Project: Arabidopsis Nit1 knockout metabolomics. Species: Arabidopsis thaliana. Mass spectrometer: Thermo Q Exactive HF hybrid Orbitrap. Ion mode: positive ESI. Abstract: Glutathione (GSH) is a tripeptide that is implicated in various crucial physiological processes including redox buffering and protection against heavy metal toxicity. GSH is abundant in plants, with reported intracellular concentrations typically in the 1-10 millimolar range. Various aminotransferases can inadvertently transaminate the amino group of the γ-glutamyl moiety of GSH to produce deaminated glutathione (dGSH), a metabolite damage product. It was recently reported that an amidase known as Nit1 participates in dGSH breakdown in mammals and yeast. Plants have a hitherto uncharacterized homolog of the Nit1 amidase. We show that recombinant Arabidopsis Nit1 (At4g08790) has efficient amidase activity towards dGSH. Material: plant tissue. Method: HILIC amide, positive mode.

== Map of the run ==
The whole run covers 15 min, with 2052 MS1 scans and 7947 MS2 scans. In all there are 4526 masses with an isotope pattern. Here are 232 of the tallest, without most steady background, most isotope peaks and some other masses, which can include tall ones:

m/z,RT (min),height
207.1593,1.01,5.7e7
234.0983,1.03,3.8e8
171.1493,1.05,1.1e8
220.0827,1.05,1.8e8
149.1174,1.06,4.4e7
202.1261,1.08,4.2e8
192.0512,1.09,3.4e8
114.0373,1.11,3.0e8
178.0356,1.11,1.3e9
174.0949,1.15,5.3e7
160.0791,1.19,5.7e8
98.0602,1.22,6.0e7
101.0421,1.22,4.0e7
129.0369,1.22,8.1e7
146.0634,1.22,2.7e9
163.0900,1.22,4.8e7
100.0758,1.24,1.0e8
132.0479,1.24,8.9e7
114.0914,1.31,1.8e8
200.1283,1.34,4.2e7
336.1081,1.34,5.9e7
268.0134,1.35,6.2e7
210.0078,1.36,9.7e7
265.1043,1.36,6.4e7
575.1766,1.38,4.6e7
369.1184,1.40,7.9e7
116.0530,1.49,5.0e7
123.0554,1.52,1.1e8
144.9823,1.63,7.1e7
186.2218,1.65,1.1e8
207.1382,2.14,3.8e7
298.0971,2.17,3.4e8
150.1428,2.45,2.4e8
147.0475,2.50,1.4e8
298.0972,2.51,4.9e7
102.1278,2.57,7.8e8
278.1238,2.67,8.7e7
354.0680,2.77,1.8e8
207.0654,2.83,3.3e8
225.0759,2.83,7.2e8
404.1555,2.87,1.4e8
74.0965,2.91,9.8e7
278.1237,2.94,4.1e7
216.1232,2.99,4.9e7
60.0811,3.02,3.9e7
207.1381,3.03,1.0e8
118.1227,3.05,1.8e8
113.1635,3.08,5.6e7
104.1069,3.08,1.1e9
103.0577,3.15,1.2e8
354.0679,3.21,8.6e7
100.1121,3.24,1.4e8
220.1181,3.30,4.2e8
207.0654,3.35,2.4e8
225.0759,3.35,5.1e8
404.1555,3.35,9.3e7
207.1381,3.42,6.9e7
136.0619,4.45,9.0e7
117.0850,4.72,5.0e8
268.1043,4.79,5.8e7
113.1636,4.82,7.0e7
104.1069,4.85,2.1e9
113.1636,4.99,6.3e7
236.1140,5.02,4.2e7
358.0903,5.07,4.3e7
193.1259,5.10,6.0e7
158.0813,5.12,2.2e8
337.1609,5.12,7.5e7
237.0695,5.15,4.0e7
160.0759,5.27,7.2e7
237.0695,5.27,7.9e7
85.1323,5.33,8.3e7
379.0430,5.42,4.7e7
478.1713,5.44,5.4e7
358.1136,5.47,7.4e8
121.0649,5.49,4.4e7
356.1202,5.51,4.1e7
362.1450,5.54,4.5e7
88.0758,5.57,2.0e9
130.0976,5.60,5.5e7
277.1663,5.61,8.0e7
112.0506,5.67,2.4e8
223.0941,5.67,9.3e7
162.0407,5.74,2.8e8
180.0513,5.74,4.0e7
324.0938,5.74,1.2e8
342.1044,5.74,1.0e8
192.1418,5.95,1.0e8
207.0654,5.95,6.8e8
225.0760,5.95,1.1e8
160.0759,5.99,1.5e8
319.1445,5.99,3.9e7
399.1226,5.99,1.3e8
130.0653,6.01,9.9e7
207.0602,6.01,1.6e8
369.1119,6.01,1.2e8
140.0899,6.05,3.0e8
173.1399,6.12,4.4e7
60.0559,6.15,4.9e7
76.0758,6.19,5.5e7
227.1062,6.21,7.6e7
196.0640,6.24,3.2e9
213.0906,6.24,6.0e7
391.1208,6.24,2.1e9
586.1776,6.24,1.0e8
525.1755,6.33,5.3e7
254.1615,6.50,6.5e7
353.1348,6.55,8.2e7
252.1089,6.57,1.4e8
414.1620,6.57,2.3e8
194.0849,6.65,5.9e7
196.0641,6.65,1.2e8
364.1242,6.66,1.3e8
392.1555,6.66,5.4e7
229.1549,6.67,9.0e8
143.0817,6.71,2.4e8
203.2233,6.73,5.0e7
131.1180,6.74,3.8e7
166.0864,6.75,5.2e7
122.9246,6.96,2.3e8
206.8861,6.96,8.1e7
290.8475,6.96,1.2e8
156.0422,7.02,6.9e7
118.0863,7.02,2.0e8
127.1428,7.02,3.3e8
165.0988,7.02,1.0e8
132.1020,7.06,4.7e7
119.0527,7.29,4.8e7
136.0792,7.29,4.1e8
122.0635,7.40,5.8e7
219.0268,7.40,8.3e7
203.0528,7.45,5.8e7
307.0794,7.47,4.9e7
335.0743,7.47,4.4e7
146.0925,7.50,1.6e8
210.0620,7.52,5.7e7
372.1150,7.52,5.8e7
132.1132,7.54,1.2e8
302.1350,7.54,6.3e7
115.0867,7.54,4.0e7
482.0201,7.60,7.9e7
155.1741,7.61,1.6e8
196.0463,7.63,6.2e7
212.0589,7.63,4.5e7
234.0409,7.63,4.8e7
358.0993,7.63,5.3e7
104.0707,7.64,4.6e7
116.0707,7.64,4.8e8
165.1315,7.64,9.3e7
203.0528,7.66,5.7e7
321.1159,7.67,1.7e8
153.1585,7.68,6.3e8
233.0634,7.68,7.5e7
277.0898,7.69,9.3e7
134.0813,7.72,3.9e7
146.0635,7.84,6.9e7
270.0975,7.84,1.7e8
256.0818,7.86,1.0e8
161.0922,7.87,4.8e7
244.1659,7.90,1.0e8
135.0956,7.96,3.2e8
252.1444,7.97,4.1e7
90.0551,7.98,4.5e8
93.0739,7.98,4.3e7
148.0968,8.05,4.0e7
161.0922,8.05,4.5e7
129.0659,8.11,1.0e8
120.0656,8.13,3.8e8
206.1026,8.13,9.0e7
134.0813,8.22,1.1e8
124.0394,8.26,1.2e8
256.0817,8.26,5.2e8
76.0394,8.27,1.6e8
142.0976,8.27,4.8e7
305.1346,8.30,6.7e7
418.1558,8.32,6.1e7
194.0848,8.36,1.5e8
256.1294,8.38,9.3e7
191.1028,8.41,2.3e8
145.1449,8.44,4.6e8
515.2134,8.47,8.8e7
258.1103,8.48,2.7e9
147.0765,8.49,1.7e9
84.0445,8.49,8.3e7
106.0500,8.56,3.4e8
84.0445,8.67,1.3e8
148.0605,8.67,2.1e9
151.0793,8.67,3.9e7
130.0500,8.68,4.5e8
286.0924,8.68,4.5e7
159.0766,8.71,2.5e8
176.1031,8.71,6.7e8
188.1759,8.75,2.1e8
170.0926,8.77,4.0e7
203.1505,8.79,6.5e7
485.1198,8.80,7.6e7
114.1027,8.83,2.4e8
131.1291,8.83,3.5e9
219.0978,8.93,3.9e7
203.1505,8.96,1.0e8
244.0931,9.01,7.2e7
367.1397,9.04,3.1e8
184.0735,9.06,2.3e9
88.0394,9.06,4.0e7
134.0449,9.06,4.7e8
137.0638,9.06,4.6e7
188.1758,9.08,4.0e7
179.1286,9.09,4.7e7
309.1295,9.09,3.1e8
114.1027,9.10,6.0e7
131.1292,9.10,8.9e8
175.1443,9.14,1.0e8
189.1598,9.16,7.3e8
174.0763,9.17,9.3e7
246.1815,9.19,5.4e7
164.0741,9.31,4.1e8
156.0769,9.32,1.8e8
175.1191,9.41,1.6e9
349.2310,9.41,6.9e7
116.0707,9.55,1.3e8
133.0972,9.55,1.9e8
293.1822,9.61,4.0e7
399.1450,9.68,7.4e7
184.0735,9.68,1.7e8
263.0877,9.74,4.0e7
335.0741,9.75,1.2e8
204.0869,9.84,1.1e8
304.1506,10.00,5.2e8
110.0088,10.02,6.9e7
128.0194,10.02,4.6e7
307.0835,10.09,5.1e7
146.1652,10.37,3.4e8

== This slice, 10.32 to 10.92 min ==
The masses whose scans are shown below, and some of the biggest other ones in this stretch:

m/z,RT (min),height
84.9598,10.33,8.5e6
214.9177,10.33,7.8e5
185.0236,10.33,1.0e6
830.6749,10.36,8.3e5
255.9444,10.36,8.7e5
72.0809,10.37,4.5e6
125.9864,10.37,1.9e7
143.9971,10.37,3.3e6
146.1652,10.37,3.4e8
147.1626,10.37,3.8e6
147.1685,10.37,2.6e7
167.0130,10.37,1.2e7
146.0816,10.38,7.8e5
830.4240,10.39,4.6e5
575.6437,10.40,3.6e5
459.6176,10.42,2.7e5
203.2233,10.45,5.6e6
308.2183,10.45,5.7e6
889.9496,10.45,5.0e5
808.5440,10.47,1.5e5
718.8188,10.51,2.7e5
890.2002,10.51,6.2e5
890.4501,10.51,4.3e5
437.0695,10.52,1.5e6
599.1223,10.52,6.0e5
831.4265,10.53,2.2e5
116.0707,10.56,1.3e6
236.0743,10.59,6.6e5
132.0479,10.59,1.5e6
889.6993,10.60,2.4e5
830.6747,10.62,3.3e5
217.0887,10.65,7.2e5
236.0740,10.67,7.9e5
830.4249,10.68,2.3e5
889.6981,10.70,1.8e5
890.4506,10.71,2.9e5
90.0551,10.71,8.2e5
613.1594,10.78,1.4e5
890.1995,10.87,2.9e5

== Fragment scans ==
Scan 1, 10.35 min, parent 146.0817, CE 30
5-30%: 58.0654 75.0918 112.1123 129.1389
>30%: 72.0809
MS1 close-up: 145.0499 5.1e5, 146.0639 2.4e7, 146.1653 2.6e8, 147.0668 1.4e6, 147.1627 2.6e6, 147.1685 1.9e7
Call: Likely formula C6H11NO3 ([M+H]+, ion C6H12NO3+). Estimated probability 0.97. Likely class: Carboxylic acids and derivatives.
Fragment ions:
- 58.0654 C3H8N+ loss of C3H4O3
- 72.0809 C4H10N+ loss of C2H2O3

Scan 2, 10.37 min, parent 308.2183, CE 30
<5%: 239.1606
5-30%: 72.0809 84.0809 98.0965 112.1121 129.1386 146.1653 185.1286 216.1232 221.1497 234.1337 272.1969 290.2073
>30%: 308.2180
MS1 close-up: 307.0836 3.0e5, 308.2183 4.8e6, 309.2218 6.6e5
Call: Likely formula C13H29N3O5 ([M+H]+, ion C13H30N3O5+). Estimated probability 0.95.
Fragment ions:
- 72.0809 C4H10N+
- 84.0809 C5H10N+
- 98.0965 C6H12N+
- 112.1121 C7H14N+
- 129.1386 C7H17N2+
- 146.1653 C7H20N3+
- 216.1232 C10H18NO4+
- 221.1497 C9H21N2O4+ loss of C4H9NO
- 234.1337 C10H20NO5+ loss of C3H10N2
- 239.1606 C9H23N2O5+ loss of C4H7N
- 272.1969 C13H26N3O3+ loss of 2 H2O
- 290.2073 C13H28N3O4+ loss of H2O
- 308.2180 precursor

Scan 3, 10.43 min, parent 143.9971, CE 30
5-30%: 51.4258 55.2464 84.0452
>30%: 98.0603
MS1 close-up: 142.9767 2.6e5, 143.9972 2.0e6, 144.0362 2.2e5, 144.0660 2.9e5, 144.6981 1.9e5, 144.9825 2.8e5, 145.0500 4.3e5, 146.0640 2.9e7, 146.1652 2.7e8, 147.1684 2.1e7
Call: Likely inorganic or metal-containing ion. This scan alone may not settle the call. Estimated probability 0.78.

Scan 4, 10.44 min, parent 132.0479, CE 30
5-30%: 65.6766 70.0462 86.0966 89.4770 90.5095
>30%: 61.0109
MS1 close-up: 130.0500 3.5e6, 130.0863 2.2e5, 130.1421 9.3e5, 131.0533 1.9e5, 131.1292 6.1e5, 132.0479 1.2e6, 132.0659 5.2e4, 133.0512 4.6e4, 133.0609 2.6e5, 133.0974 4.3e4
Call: Ion formula C5H10NOS+; adduct and structure open. Estimated probability 1.00.
Fragment ions:
- 61.0109 C2H5S+ loss of C3H5NO

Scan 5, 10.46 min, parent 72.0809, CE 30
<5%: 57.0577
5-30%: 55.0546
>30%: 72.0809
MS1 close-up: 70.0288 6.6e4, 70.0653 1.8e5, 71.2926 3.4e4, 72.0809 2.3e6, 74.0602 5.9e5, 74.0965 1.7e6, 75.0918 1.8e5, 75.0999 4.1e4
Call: Ion formula C4H10N+; adduct and structure open. May be an in-source fragment. Estimated probability 1.00.
Fragment ions:
- 55.0546 C4H7+ loss of NH3
- 72.0809 precursor

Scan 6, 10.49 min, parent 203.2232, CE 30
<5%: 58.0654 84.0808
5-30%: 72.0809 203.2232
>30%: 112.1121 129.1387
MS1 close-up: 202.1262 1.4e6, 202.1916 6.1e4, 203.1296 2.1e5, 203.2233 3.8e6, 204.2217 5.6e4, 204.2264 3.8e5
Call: C10H26N4, seen as [M+H]+. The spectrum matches Spermine, NCCCNCCCCNCCCN (MSI level 2).
Fragment ions:
- 58.0654 C3H8N+
- 72.0809 C4H10N+
- 84.0808 C5H10N+
- 129.1387 C7H17N2+ (*CCCCNCCCN)
- 203.2232 precursor

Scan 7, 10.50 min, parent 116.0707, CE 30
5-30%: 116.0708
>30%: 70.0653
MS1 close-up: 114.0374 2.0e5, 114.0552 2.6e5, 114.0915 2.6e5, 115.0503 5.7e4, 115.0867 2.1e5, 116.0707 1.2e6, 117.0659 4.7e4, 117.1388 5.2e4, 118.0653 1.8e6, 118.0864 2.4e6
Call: Likely Proline, O=C(O)C1CCCN1 (C5H9NO2, [M+H]+). This scan alone may not settle the call. Estimated probability 0.84.
Fragment ions:
- 70.0653 C4H8N+ pyrrolinium (proline/pyrrolidine immonium)
- 116.0708 precursor
Ranked candidates for C5H9NO2 [M+H]+:
- Proline, O=C(O)C1CCCN1: 84%
- not listed: 16%

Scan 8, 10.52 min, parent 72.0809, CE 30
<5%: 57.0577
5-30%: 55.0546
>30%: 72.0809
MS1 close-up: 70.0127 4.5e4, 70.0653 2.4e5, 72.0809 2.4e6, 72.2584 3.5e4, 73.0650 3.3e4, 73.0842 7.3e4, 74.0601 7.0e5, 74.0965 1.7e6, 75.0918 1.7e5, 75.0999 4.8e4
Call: Ion formula C4H10N+; adduct and structure open. May be an in-source fragment. Estimated probability 1.00.
Fragment ions:
- 55.0546 C4H7+ loss of NH3
- 72.0809 precursor

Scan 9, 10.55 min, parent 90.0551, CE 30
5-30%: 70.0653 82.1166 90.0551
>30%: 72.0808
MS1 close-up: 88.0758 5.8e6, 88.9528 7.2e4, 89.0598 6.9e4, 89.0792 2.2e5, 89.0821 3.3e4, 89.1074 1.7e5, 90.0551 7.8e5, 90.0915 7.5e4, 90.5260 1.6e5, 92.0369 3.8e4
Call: Best ion formula, uncertain: C3H8NO2+. Much of the strong signal is not assigned to this ion.

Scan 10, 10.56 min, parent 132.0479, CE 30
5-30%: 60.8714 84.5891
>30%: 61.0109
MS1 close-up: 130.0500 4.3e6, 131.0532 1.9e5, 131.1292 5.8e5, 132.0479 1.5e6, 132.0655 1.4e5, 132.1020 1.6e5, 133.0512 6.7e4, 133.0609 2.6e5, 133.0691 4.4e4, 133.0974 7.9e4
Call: Ion formula C5H10NOS+; adduct and structure open. This scan alone may not settle the call. Estimated probability 0.98.
Fragment ions:
- 61.0109 C2H5S+ loss of C3H5NO

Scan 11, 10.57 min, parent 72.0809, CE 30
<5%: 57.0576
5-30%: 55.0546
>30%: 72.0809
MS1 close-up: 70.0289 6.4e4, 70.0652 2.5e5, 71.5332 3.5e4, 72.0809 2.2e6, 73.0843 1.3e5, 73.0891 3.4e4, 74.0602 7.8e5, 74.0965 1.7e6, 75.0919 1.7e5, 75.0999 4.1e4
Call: Ion formula C4H10N+; adduct and structure open. May be an in-source fragment. Estimated probability 1.00.
Fragment ions:
- 55.0546 C4H7+ loss of NH3
- 72.0809 precursor

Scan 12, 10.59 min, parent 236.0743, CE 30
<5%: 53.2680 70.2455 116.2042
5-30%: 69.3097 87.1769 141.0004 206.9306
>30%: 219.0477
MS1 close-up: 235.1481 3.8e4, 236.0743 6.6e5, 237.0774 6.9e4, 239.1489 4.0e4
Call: Ion formula C12H14NO2S+; adduct and structure open. Estimated probability 0.91.
Fragment ions:
- 141.0004 C6H5O2S+ loss of C6H9N
- 219.0477 C12H11O2S+ loss of NH3

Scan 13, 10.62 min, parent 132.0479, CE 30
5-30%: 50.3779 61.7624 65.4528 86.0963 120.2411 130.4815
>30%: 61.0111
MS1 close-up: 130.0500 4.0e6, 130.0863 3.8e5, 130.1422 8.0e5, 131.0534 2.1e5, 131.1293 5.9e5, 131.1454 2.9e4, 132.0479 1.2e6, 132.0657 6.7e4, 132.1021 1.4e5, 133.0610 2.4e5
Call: Ion formula C5H10NOS+; adduct and structure open. Estimated probability 1.00.
Fragment ions:
- 61.0111 C2H5S+ loss of C3H5NO

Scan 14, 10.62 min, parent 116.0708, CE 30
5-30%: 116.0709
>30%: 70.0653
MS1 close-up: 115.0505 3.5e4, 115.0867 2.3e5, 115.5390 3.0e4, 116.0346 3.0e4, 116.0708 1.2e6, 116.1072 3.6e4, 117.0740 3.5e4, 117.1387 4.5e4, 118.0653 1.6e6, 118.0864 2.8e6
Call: Likely formula C5H9NO2 ([M+H]+, ion C5H10NO2+). Estimated probability 0.75. Likely class: Carboxylic acids and derivatives. This scan alone may not settle the call.
Fragment ions:
- 70.0653 C4H8N+ loss of CH2O2
- 116.0709 precursor
Ranked candidates for C5H9NO2 [M+H]+:
- Proline, O=C(O)C1CCCN1: 32%
- not listed: 68%

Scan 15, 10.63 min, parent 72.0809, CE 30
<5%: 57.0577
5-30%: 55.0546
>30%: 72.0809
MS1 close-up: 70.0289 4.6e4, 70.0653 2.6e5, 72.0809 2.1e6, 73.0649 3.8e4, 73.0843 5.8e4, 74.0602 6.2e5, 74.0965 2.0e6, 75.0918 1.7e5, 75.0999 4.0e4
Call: Ion formula C4H10N+; adduct and structure open. May be an in-source fragment. Estimated probability 1.00.
Fragment ions:
- 55.0546 C4H7+ loss of NH3
- 72.0809 precursor

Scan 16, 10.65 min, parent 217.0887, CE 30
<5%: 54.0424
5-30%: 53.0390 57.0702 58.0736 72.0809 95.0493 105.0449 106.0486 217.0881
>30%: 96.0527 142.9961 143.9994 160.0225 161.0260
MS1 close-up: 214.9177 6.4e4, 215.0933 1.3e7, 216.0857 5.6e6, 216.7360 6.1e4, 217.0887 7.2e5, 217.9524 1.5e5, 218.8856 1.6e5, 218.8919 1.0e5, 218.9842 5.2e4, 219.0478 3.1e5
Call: Likely magnesium adduct ion: MgC4H16N3O4Na+. Estimated probability 0.55.

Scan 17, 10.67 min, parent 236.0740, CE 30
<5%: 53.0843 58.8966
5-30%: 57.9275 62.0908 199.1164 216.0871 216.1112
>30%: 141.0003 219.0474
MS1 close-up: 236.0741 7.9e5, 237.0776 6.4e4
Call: Best ion formula, uncertain: C12H14NO2S+. Estimated probability 0.59.
Fragment ions:
- 141.0003 C6H5O2S+ loss of C6H9N
- 219.0474 C12H11O2S+ loss of NH3

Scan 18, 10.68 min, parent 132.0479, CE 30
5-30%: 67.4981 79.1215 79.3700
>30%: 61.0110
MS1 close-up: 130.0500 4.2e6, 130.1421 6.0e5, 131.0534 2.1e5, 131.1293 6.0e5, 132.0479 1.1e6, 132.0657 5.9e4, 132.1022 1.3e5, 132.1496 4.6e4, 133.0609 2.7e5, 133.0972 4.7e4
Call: Ion formula C5H10NOS+; adduct and structure open. This scan alone may not settle the call. Estimated probability 0.98.
Fragment ions:
- 61.0110 C2H5S+ loss of C3H5NO

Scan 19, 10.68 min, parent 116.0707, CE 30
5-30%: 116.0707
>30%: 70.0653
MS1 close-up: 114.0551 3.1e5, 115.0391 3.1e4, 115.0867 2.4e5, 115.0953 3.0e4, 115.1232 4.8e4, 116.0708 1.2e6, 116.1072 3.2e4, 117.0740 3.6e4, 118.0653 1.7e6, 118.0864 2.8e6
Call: Likely Proline, O=C(O)C1CCCN1 (C5H9NO2, [M+H]+). This scan alone may not settle the call. Estimated probability 0.86.
Fragment ions:
- 70.0653 C4H8N+ pyrrolinium (proline/pyrrolidine immonium)
- 116.0707 precursor
Ranked candidates for C5H9NO2 [M+H]+:
- Proline, O=C(O)C1CCCN1: 86%
- not listed: 14%

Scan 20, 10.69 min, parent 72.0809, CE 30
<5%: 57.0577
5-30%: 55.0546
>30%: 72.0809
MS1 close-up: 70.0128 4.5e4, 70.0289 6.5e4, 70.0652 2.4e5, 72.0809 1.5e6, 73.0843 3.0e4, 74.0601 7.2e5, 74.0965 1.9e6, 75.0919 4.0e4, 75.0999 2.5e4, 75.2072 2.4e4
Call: Ion formula C4H10N+; adduct and structure open. May be an in-source fragment. Estimated probability 1.00.
Fragment ions:
- 55.0546 C4H7+ loss of NH3
- 72.0809 precursor

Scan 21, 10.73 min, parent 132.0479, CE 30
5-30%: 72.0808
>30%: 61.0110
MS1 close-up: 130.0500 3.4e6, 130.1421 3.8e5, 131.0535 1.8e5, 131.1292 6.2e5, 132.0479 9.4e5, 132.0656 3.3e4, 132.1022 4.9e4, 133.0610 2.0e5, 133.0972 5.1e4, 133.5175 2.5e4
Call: Ion formula C5H10NOS+; adduct and structure open. Estimated probability 1.00.
Fragment ions:
- 61.0110 C2H5S+ loss of C3H5NO
- 72.0808 C4H10N+ loss of COS

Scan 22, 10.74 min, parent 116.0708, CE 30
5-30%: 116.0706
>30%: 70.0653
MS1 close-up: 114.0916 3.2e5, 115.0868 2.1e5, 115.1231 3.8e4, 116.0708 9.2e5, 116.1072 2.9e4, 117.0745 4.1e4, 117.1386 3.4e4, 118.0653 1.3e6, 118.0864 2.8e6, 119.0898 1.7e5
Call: Likely Proline, O=C(O)C1CCCN1 (C5H9NO2, [M+H]+). This scan alone may not settle the call. Estimated probability 0.85.
Fragment ions:
- 70.0653 C4H8N+ pyrrolinium (proline/pyrrolidine immonium)
- 116.0706 precursor
Ranked candidates for C5H9NO2 [M+H]+:
- Proline, O=C(O)C1CCCN1: 85%
- not listed: 15%

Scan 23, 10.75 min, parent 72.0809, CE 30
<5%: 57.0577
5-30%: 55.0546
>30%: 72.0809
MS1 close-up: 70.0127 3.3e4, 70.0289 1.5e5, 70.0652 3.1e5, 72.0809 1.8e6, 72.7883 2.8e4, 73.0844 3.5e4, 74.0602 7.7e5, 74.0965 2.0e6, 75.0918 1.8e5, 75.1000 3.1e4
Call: Ion formula C4H10N+; adduct and structure open. May be an in-source fragment. Estimated probability 1.00.
Fragment ions:
- 55.0546 C4H7+ loss of NH3
- 72.0809 precursor

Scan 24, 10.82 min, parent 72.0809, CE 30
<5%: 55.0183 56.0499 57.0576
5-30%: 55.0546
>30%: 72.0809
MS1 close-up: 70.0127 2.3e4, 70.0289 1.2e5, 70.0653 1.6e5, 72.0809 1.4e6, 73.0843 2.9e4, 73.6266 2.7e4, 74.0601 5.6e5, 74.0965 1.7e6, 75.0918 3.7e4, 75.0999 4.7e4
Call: Best ion formula, uncertain: C4H10N+. May be an in-source fragment. Estimated probability 0.87.
Fragment ions:
- 55.0546 C4H7+ loss of NH3
- 56.0499 C3H6N+ loss of CH4
- 72.0809 precursor

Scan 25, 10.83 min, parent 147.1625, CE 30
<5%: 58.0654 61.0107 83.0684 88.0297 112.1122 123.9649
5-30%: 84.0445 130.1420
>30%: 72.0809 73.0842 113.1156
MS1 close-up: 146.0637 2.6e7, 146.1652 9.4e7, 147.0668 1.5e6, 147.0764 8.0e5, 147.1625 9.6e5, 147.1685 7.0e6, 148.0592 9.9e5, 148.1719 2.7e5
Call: Unassigned. The spectrum may be mixed.

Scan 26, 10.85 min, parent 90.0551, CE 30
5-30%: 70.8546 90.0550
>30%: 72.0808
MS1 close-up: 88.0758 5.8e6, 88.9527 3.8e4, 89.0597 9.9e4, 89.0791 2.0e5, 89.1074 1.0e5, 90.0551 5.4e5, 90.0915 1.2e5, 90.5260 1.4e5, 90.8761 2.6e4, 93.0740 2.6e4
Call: Ion formula C3H8NO2+; adduct and structure open. This scan alone may not settle the call. Much of the strong signal is not assigned to this ion.

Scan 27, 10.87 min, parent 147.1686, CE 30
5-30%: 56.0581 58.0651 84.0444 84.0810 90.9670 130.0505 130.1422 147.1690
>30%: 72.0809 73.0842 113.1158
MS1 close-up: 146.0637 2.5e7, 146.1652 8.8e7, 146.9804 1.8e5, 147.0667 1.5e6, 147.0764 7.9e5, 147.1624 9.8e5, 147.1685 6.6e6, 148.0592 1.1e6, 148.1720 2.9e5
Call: Ion formula C7H20N3+; adduct and structure open. What was isolated is the M+1 isotope of that ion.

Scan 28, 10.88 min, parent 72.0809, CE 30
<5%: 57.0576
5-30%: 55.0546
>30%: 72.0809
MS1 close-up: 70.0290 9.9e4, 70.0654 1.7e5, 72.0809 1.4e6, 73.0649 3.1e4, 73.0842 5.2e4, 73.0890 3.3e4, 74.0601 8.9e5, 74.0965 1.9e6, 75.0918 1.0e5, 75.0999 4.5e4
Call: Ion formula C4H10N+; adduct and structure open. May be an in-source fragment. Estimated probability 1.00.
Fragment ions:
- 55.0546 C4H7+ loss of NH3
- 72.0809 precursor

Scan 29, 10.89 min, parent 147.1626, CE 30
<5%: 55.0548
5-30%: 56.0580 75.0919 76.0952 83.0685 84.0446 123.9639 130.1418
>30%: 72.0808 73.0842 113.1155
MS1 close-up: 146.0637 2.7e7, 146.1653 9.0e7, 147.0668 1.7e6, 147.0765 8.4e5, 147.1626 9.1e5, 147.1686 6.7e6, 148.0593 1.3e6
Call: Low-mass fragments fit 75.0919 C3H11N2+. The spectrum may be mixed.

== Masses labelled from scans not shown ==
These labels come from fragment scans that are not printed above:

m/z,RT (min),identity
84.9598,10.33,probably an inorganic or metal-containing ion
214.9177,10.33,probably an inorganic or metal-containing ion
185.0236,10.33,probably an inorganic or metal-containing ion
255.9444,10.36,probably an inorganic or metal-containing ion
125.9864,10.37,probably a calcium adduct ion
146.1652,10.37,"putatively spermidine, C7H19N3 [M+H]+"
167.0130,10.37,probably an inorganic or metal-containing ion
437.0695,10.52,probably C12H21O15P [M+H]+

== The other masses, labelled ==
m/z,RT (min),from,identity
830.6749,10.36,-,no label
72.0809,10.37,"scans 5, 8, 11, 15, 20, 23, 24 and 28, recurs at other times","C4H10N+ (perhaps background, or a peak's tail)"
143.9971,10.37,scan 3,probably an inorganic or metal-containing ion
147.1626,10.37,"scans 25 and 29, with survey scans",probably an isotope peak of 146.1652
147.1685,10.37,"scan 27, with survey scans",probably an isotope peak of 146.1652
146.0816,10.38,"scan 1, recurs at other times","probably C6H11NO3 [M+H]+ (perhaps background, or a peak's tail)"
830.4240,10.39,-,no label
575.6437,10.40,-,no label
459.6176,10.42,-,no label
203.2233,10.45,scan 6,"putatively Spermine, C10H26N4 [M+H]+"
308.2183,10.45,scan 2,probably C13H29N3O5 [M+H]+
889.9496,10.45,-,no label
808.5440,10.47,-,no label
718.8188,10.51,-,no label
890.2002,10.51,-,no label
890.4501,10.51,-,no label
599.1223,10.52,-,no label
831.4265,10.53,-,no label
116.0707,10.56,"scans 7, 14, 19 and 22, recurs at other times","likely Proline, C5H9NO2 [M+H]+ (perhaps background, or a peak's tail)"
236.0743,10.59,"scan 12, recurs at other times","C12H14NO2S+ (perhaps background, or a peak's tail)"
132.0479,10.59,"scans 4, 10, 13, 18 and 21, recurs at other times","C5H10NOS+ (perhaps background, or a peak's tail)"
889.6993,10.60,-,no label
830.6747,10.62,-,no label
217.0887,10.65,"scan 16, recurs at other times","probably a magnesium adduct ion (perhaps background, or a peak's tail)"
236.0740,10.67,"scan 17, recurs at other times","tentatively C12H14NO2S+ (perhaps background, or a peak's tail)"
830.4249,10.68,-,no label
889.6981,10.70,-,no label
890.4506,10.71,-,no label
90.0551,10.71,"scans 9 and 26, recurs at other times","tentatively C3H8NO2+ (the spectrum may be mixed) (perhaps background, or a peak's tail)"
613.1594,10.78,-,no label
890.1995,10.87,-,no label